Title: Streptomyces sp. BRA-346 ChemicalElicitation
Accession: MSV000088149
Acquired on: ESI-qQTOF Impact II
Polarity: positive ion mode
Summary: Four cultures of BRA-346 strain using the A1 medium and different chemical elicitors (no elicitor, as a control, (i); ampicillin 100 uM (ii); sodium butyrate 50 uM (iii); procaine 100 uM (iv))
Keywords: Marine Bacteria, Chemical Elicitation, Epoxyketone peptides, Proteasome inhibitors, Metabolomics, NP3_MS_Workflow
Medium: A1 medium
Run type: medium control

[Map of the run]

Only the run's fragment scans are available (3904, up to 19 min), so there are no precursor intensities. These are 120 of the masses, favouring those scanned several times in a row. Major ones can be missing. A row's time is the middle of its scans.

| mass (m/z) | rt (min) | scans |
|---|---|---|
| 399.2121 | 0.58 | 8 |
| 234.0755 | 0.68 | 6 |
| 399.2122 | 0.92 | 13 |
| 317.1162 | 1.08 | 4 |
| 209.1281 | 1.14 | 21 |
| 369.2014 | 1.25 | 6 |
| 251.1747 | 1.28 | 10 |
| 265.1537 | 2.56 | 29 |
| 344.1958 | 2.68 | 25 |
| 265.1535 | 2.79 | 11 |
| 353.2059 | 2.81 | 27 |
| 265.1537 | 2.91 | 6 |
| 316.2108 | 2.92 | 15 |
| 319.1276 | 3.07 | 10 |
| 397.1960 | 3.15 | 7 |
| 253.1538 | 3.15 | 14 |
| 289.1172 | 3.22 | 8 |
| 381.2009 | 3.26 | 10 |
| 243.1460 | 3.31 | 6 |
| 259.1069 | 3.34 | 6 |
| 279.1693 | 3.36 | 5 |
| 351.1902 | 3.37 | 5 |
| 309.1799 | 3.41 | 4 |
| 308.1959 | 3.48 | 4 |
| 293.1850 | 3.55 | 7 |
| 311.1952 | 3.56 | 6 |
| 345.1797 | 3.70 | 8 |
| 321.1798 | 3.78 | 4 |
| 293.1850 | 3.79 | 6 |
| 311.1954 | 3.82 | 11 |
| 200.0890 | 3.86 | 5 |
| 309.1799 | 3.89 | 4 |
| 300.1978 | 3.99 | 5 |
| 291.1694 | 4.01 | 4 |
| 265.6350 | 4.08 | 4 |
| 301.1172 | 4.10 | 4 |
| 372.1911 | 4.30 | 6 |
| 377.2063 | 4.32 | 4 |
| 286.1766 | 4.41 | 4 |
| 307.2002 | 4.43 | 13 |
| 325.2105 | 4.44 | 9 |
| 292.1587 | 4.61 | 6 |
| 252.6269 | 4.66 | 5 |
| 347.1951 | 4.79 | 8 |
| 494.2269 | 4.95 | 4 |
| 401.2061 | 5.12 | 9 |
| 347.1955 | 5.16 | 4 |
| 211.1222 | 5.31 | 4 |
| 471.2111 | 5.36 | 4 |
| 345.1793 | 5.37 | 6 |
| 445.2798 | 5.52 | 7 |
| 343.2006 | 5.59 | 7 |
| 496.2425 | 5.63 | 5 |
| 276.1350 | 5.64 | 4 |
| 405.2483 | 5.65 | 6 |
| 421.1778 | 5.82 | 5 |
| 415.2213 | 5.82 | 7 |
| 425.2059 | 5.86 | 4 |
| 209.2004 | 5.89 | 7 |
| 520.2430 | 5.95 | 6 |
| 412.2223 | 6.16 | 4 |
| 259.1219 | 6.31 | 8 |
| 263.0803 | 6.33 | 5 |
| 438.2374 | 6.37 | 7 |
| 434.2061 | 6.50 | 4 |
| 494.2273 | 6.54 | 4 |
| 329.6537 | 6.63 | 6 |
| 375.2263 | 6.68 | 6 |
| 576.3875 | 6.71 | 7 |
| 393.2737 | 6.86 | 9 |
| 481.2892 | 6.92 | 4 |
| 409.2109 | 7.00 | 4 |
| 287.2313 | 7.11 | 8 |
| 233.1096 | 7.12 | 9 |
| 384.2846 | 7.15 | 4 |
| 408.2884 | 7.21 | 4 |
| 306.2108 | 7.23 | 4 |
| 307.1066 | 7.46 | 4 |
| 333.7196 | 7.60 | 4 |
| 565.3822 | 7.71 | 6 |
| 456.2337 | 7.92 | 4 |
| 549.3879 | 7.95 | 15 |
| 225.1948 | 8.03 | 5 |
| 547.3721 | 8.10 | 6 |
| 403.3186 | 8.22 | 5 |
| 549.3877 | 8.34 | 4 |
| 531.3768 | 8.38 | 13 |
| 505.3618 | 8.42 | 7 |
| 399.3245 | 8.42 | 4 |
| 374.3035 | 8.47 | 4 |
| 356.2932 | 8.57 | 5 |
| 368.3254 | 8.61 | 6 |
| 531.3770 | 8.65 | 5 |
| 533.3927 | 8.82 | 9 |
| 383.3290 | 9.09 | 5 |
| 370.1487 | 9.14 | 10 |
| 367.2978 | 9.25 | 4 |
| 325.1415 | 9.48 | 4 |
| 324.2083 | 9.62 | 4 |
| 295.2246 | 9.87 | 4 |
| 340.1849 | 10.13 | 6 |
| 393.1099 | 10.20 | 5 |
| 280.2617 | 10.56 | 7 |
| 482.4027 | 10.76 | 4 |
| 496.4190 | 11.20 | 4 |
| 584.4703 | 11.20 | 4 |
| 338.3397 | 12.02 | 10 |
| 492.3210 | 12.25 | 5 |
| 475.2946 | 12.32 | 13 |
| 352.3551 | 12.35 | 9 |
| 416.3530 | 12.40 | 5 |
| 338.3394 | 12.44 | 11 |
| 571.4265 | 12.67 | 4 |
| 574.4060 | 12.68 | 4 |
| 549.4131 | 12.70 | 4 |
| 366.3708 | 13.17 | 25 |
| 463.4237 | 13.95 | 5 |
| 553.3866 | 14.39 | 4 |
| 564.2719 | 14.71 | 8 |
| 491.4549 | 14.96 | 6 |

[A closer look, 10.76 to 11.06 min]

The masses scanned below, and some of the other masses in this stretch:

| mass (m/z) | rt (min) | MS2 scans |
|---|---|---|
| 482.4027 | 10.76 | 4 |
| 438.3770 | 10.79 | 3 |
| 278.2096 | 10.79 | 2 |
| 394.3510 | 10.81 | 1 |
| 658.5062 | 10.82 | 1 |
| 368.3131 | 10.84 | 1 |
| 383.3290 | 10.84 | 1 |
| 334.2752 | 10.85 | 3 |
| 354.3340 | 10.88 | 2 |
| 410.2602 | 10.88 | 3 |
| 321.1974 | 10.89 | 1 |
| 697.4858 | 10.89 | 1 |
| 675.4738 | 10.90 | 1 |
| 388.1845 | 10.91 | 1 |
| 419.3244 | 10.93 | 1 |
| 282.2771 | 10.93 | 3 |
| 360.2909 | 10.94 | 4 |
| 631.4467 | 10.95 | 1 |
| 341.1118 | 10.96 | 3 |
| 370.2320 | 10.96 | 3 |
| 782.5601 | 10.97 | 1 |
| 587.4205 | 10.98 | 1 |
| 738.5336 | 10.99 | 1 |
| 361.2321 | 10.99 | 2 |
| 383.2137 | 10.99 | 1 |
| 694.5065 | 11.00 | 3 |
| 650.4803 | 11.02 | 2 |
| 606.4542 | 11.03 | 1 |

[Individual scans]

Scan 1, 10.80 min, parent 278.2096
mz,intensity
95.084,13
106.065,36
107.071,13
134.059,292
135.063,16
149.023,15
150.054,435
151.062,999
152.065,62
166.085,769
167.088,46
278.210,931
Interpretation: 2-Ethylhexyl 4-(dimethylamino)benzoate, C17H27NO2, [M+H]+, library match (level 2). SMILES CCCCC(CC)COC(=O)c1ccc(N(C)C)cc1 Ambiguous: Terbucarb (CNC(=O)Oc1c(C(C)(C)C)cc(C)cc1C(C)(C)C) fits too.
Assigned peaks: m/z 106.065 C7H8N+; m/z 134.059 C8H8NO+; m/z 150.054 C8H8NO2+; m/z 166.085 C9H12NO2+; m/z 278.210 C17H28NO2+ (precursor)

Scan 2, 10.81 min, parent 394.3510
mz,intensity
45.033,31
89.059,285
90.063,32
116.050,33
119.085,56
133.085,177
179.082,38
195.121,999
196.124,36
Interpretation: Likely formula C21H44O5 ([M+NH4]+, ion C21H48NO5+).
Structure candidates for C21H44O5 [M+NH4]+, most likely first: 2-[2-[2-(2-tridecoxyethoxy)ethoxy]ethoxy]ethanol, CCCCCCCCCCCCCOCCOCCOCCOCCO: 0.13; 2-[2-[2-(2-tridecan-7-yloxyethoxy)ethoxy]ethoxy]ethanol, CCCCCCC(CCCCCC)OCCOCCOCCOCCO: 0.06; CCCCCCCCCCCC(C)OCCOCCOCCOCCO (in silico): 0.04; not listed: 0.77
Assigned peaks: m/z 119.085 C9H11+; m/z 195.121 C8H19O5+

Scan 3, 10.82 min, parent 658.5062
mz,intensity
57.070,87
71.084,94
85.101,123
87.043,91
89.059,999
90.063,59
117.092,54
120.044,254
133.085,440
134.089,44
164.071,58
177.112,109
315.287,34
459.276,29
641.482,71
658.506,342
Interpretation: Ion formula C33H72NO11+; adduct and structure open.
Assigned peaks: m/z 57.070 C4H9+; m/z 71.084 C5H11+; m/z 85.101 C6H13+; m/z 87.043 C4H7O2+; m/z 89.059 C4H9O2+; m/z 117.092 C6H13O2+; m/z 133.085 C6H13O3+; m/z 177.112 C8H17O4+; m/z 641.482 C33H69O11+ (loss of NH3); m/z 658.506 C33H72NO11+ (precursor)

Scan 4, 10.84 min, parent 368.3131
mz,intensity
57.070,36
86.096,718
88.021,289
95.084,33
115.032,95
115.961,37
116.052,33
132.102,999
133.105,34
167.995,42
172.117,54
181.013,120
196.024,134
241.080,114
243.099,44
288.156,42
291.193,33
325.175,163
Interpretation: Likely formula C22H41NO3 ([M+H]+, ion C22H42NO3+).
Assigned peaks: m/z 86.096 C5H12N+; m/z 132.102 C6H14NO2+

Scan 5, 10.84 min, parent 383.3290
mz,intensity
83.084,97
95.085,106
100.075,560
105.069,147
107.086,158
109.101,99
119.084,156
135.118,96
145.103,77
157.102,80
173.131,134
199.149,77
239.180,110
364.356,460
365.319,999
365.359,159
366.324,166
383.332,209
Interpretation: Likely formula C27H42O ([M+H]+, ion C27H43O+).
Structure candidates for C27H42O [M+H]+, most likely first: 7-dehydrodesmosterol, CC(C)=CCCC(C)C1CCC2C3=CC=C4CC(O)CCC4(C)C3CCC21C: 0.33; 5,7,22-Cholestatrien-3beta-ol, CC(C)CC=CC(C)C1CCC2C3=CC=C4CC(O)CCC4(C)C3CCC21C: 0.07; zymosterone, CC(C)=CCCC(C)C1CCC2C3=C(CCC21C)C1(C)CCC(=O)CC1CC3: 0.05; CC(C)=CCCC(C)C1CCC2C3=CC=C4CCCC(O)C4(C)C3CCC21C: 0.04; not listed: 0.51
Assigned peaks: m/z 83.084 C6H11+; m/z 95.085 C7H11+; m/z 105.069 C8H9+; m/z 107.086 C8H11+; m/z 109.101 C8H13+; m/z 119.084 C9H11+; m/z 173.131 C13H17+; m/z 239.180 C18H23+; m/z 365.319 C27H41+ (loss of H2O); m/z 383.332 C27H43O+ (precursor)

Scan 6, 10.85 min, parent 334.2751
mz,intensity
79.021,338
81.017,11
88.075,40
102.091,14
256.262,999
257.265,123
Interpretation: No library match. Tentative formulas, best first: C18H40NO2S+, score 0.10.

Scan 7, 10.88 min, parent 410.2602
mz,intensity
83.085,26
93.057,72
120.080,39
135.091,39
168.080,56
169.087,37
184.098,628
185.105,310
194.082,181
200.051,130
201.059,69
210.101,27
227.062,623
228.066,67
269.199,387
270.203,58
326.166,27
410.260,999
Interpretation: Best ion formula, uncertain: C25H36N3S+.
Assigned peaks: m/z 83.085 C6H11+; m/z 120.080 C8H10N+; m/z 135.091 C8H11N2+; m/z 168.080 C12H10N+; m/z 185.105 C12H13N2+; m/z 200.051 C12H10NS+; m/z 210.101 C13H12N3+; m/z 227.062 C13H11N2S+; m/z 269.199 C18H25N2+; m/z 326.166 C19H24N3S+ (loss of C6H12); m/z 410.260 C25H36N3S+ (precursor)

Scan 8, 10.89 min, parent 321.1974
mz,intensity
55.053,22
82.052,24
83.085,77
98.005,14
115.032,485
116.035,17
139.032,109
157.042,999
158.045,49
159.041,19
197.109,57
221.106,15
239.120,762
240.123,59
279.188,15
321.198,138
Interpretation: Likely formula C18H28N2OS ([M+H]+, ion C18H29N2OS+).
Assigned peaks: m/z 83.085 C6H11+; m/z 115.032 C4H7N2S+; m/z 139.032 C6H7N2S+; m/z 157.042 C6H9N2OS+; m/z 197.109 C10H17N2S+; m/z 239.120 C12H19N2OS+ (loss of C6H10); m/z 321.198 C18H29N2OS+ (precursor)

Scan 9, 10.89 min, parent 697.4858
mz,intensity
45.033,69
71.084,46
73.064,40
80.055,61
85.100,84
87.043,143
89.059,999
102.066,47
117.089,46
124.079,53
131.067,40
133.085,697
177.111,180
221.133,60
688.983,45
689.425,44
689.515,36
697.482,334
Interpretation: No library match. Formula: undetermined. By mass alone: 89.059 C4H9O2+, 87.043 C4H7O2+, 85.100 C6H13+, 45.033 C2H5O+. Commonly read as 89.059 (polyethylene glycol unit), though other structures fit.

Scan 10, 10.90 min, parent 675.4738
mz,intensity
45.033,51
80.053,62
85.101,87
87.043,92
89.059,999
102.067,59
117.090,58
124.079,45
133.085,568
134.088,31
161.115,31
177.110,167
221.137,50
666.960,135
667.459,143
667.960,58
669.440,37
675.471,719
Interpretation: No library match. Formula: undetermined. By mass alone: 89.059 C4H9O2+, 87.043 C4H7O2+, 85.101 C6H13+, 45.033 C2H5O+. Commonly read as 89.059 (polyethylene glycol unit), though other structures fit.

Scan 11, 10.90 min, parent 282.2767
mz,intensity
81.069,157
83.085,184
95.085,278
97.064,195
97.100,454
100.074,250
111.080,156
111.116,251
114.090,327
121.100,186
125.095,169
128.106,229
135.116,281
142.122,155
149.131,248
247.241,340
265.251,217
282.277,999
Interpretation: Ion formula C18H36NO+; adduct and structure open.
Assigned peaks: m/z 81.069 C6H9+; m/z 83.085 C6H11+; m/z 95.085 C7H11+; m/z 97.064 C6H9O+; m/z 97.100 C7H13+; m/z 100.074 C5H10NO+; m/z 111.080 C7H11O+; m/z 111.116 C8H15+; m/z 114.090 C6H12NO+; m/z 121.100 C9H13+; m/z 125.095 C8H13O+; m/z 128.106 C7H14NO+; m/z 135.116 C10H15+; m/z 142.122 C8H16NO+; m/z 149.131 C11H17+; m/z 247.241 C18H31+ (loss of H2O + NH3); m/z 265.251 C18H33O+ (loss of NH3); m/z 282.277 C18H36NO+ (precursor)

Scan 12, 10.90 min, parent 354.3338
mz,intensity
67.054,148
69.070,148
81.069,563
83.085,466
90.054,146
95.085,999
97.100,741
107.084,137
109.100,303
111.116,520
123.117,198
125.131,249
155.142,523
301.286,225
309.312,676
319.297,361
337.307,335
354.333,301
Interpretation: Ion formula C22H44NO2+; adduct and structure open.
Assigned peaks: m/z 67.054 C5H7+; m/z 69.070 C5H9+; m/z 81.069 C6H9+; m/z 83.085 C6H11+; m/z 90.054 C3H8NO2+; m/z 95.085 C7H11+; m/z 97.100 C7H13+; m/z 107.084 C8H11+; m/z 109.100 C8H13+; m/z 111.116 C8H15+; m/z 123.117 C9H15+; m/z 125.131 C9H17+; m/z 155.142 C10H19O+; m/z 301.286 C22H37+ (loss of 2 H2O + NH3); m/z 309.312 C21H41O+ (loss of CH3NO); m/z 319.297 C22H39O+ (loss of H2O + NH3); m/z 337.307 C22H41O2+ (loss of NH3); m/z 354.333 C22H44NO2+ (precursor)

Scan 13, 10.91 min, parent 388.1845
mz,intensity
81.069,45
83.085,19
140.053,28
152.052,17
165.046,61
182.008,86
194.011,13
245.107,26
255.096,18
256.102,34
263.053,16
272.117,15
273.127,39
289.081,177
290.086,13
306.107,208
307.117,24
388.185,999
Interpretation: Tentatively COc1ccc(N=C(C)c2c(O)n(C3CCCCC3)c(=O)[nH]c2=O)c(OC)c1 (C20H25N3O5, [M+H]+).
Structure candidates for C20H25N3O5 [M+H]+, most likely first: COc1ccc(N=C(C)c2c(O)n(C3CCCCC3)c(=O)[nH]c2=O)c(OC)c1: 0.56; not listed: 0.44
Assigned peaks: m/z 81.069 C6H9+; m/z 83.085 C6H11+; m/z 182.008 C7H4NO5+; m/z 245.107 C17H13N2+; m/z 255.096 C11H15N2O5+; m/z 272.117 C18H14N3+; m/z 289.081 C14H13N2O5+ (loss of C6H13N); m/z 306.107 C14H16N3O5+ (loss of C6H10); m/z 388.185 C20H26N3O5+ (precursor)

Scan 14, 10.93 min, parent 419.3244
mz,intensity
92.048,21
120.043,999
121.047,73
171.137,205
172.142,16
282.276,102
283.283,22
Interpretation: Likely formula C25H42N2O3 ([M+H]+, ion C25H43N2O3+).
Assigned peaks: m/z 171.137 C10H19O2+; m/z 282.276 C18H36NO+

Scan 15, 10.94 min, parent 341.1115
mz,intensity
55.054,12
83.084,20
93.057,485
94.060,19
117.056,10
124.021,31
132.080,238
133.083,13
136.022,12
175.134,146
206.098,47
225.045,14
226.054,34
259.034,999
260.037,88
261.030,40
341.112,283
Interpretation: Likely formula C19H20N2S2 ([M+H]+, ion C19H21N2S2+). Class: Benzothiazoles.
Structure candidates for C19H20N2S2 [M+H]+, most likely first: c1ccc2sc(Sc3ccc(NC4CCCCC4)cc3)nc2c1 (in silico): 0.20; N-(1,3-benzothiazol-2-ylsulfanyl)-N-cyclohexylaniline, c1ccc(N(Sc2nc3ccccc3s2)C2CCCCC2)cc1: 0.05; not listed: 0.75
Assigned peaks: m/z 132.080 C9H10N+; m/z 206.098 C12H16NS+; m/z 259.034 C13H11N2S2+ (loss of C6H10); m/z 341.112 C19H21N2S2+ (precursor)

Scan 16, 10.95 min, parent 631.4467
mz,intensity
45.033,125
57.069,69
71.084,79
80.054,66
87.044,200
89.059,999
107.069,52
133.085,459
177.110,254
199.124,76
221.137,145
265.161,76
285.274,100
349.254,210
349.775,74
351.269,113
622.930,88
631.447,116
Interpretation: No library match. Formula: undetermined. By mass alone: 107.069 C4H11O3+, 89.059 C4H9O2+, 87.044 C4H7O2+, 71.084 C5H11+, 57.069 C4H9+, 45.033 C2H5O+. Commonly read as 89.059 (polyethylene glycol unit), though other structures fit.

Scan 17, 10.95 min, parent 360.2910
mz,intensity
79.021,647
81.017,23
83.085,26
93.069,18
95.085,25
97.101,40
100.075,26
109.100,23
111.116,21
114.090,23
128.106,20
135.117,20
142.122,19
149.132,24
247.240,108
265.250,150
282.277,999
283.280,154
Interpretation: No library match. Tentative formulas, best first: C20H42NO2S+, score 0.20.

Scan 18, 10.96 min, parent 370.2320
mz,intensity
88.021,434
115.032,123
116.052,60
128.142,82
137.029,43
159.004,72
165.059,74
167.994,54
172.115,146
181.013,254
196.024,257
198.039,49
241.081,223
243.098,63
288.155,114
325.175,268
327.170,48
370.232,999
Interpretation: Best ion formula, uncertain: C21H33NNaO3+. This ion alone may not settle the call.

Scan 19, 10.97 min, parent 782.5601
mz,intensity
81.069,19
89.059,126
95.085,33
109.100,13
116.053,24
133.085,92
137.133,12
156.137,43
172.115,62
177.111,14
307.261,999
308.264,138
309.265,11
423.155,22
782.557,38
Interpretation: Likely formula C40H76O13 ([M+NH4]+, ion C40H80NO13+).
Structure candidates for C40H76O13 [M+NH4]+, most likely first: CCCCCC=CCC=CCCCCCCCC(=O)OCCOCCOCCOCCOCCOCCOCCOCCOCCOCCOCCO (in silico): 0.20; not listed: 0.80
Assigned peaks: m/z 89.059 C4H9O2+; m/z 133.085 C6H13O3+; m/z 156.137 C9H18NO+; m/z 307.261 C20H35O2+; m/z 782.557 C40H80NO13+ (precursor)

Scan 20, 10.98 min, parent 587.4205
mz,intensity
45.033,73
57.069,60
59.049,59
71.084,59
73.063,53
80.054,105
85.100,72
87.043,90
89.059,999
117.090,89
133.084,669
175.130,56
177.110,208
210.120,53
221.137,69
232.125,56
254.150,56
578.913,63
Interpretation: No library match. Formula: undetermined. By mass alone: 89.059 C4H9O2+, 87.043 C4H7O2+, 85.100 C6H13+, 71.084 C5H11+, 59.049 C3H7O+, 57.069 C4H9+, 45.033 C2H5O+. Commonly read as 89.059 (polyethylene glycol unit), though other structures fit.

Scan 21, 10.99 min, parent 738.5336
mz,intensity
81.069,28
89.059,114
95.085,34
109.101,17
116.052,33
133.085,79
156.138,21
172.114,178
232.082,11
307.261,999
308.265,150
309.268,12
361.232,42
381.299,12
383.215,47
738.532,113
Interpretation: Tentatively CCCCCC=CCC=CCCCCCCCC(=O)OCCOCCOCCOCCOCCOCCOCCOCCOCCOCCO or a related isomer (C38H72O12, [M+NH4]+).
Assigned peaks: m/z 89.059 C4H9O2+; m/z 133.085 C6H13O3+; m/z 307.261 C20H35O2+; m/z 738.532 C38H76NO12+ (precursor)

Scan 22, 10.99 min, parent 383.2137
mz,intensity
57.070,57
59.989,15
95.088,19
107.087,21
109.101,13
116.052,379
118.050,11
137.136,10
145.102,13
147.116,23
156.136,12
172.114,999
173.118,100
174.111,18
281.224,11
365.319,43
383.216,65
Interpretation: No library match. Tentative formulas, best first: C23H31N2OS+, score 0.23. By mass alone: 57.070 C4H9+.

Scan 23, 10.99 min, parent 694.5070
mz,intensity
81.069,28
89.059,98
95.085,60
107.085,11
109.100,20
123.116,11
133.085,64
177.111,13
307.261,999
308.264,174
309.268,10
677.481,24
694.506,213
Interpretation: Likely formula C36H68O11 ([M+NH4]+, ion C36H72NO11+).
Structure candidates for C36H68O11 [M+NH4]+, most likely first: CCCCCC=CCC=CCCCCCCCC(=O)OCCOCCOCCOCCOCCOCCOCCOCCOCCO (in silico): 0.22; not listed: 0.78
Assigned peaks: m/z 89.059 C4H9O2+; m/z 95.085 C7H11+; m/z 133.085 C6H13O3+; m/z 307.261 C20H35O2+; m/z 694.506 C36H72NO11+ (precursor)

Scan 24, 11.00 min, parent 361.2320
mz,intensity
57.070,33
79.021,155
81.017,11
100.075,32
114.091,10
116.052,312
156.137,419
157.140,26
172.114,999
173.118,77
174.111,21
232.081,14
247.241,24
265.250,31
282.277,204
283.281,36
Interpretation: Best ion formula, uncertain: C18H37N2OS2+.
Structure candidates for C18H36N2OS2 [M+H]+, most likely first: CCCCN(CCCC)C(=S)OC(=S)N(CCCC)CCCC (in silico): 0.14; not listed: 0.86
Assigned peaks: m/z 79.021 C2H7OS+; m/z 116.052 C5H10NS+; m/z 156.137 C9H18NO+; m/z 172.114 C9H18NS+; m/z 282.277 C18H36NO+ (loss of HNS2)

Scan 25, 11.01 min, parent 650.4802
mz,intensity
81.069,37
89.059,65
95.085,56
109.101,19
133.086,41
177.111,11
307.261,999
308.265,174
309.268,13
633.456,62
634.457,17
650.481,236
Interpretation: Likely formula C34H64O10 ([M+NH4]+, ion C34H68NO10+).
Structure candidates for C34H64O10 [M+NH4]+, most likely first: CCCCCC=CCC=CCCCCCCCC(=O)OCCOCCOCCOCCOCCOCCOCCOCCO (in silico): 0.19; not listed: 0.81
Assigned peaks: m/z 95.085 C7H11+; m/z 307.261 C20H35O2+; m/z 633.456 C34H65O10+ (loss of NH3); m/z 650.481 C34H68NO10+ (precursor)

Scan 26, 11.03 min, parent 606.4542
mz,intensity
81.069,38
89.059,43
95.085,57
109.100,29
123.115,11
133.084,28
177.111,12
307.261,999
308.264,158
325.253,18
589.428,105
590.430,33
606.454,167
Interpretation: Likely formula C32H60O9 ([M+NH4]+, ion C32H64NO9+).
Structure candidates for C32H60O9 [M+NH4]+, most likely first: CCCCCC=CCC=CCCCCCCCC(=O)OCCOCCOCCOCCOCCOCCOCCO (in silico): 0.18; not listed: 0.82
Assigned peaks: m/z 95.085 C7H11+; m/z 307.261 C20H35O2+; m/z 589.428 C32H61O9+ (loss of NH3); m/z 606.454 C32H64NO9+ (precursor)

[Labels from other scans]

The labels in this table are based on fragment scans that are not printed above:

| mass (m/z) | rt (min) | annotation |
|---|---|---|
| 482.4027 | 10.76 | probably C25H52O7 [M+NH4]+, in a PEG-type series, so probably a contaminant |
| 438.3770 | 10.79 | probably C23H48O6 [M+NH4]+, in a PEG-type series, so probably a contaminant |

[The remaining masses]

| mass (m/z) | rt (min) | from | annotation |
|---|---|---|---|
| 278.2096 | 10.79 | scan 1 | putatively 2-Ethylhexyl 4-(dimethylamino)benzoate or an isomer, C17H27NO2 [M+H]+ |
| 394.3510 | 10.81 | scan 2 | probably C21H44O5 [M+NH4]+, in a PEG-type series, so probably a contaminant |
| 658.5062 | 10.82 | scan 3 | C33H72NO11+ |
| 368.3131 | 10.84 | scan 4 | probably C22H41NO3 [M+H]+ |
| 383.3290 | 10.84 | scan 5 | probably C27H42O [M+H]+ |
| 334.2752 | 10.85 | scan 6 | not assigned |
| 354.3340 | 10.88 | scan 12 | C22H44NO2+ |
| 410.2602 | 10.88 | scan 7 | tentatively C25H36N3S+ |
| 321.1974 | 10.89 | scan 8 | probably C18H28N2OS [M+H]+ |
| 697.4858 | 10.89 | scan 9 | not assigned |
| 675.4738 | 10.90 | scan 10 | not assigned |
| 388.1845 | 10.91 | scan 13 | tentatively COc1ccc(N=C(C)c2c(O)n(C3CCCCC3)c(=O)[nH]c2=O)c(OC)c1, C20H25N3O5 [M+H]+ |
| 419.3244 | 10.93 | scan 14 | probably C25H42N2O3 [M+H]+ |
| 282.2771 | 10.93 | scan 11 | C18H36NO+ |
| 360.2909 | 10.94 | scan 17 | not assigned |
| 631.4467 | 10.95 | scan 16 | not assigned |
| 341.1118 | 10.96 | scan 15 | probably C19H20N2S2 [M+H]+ |
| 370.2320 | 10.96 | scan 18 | tentatively C21H33NNaO3+ |
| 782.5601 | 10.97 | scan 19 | probably C40H76O13 [M+NH4]+ |
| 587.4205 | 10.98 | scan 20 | not assigned |
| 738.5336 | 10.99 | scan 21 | tentatively CCCCCC=CCC=CCCCCCCCC(=O)OCCOCCOCCOCCOCCOCCOCCOCCOCCOCCO or an isomer, C38H72O12 [M+NH4]+, usually a lab contaminant |
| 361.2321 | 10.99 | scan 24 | tentatively C18H37N2OS2+ |
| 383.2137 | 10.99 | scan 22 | not assigned |
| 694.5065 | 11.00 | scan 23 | probably C36H68O11 [M+NH4]+ |
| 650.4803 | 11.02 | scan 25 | probably C34H64O10 [M+NH4]+ |
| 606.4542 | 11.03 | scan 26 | probably C32H60O9 [M+NH4]+ |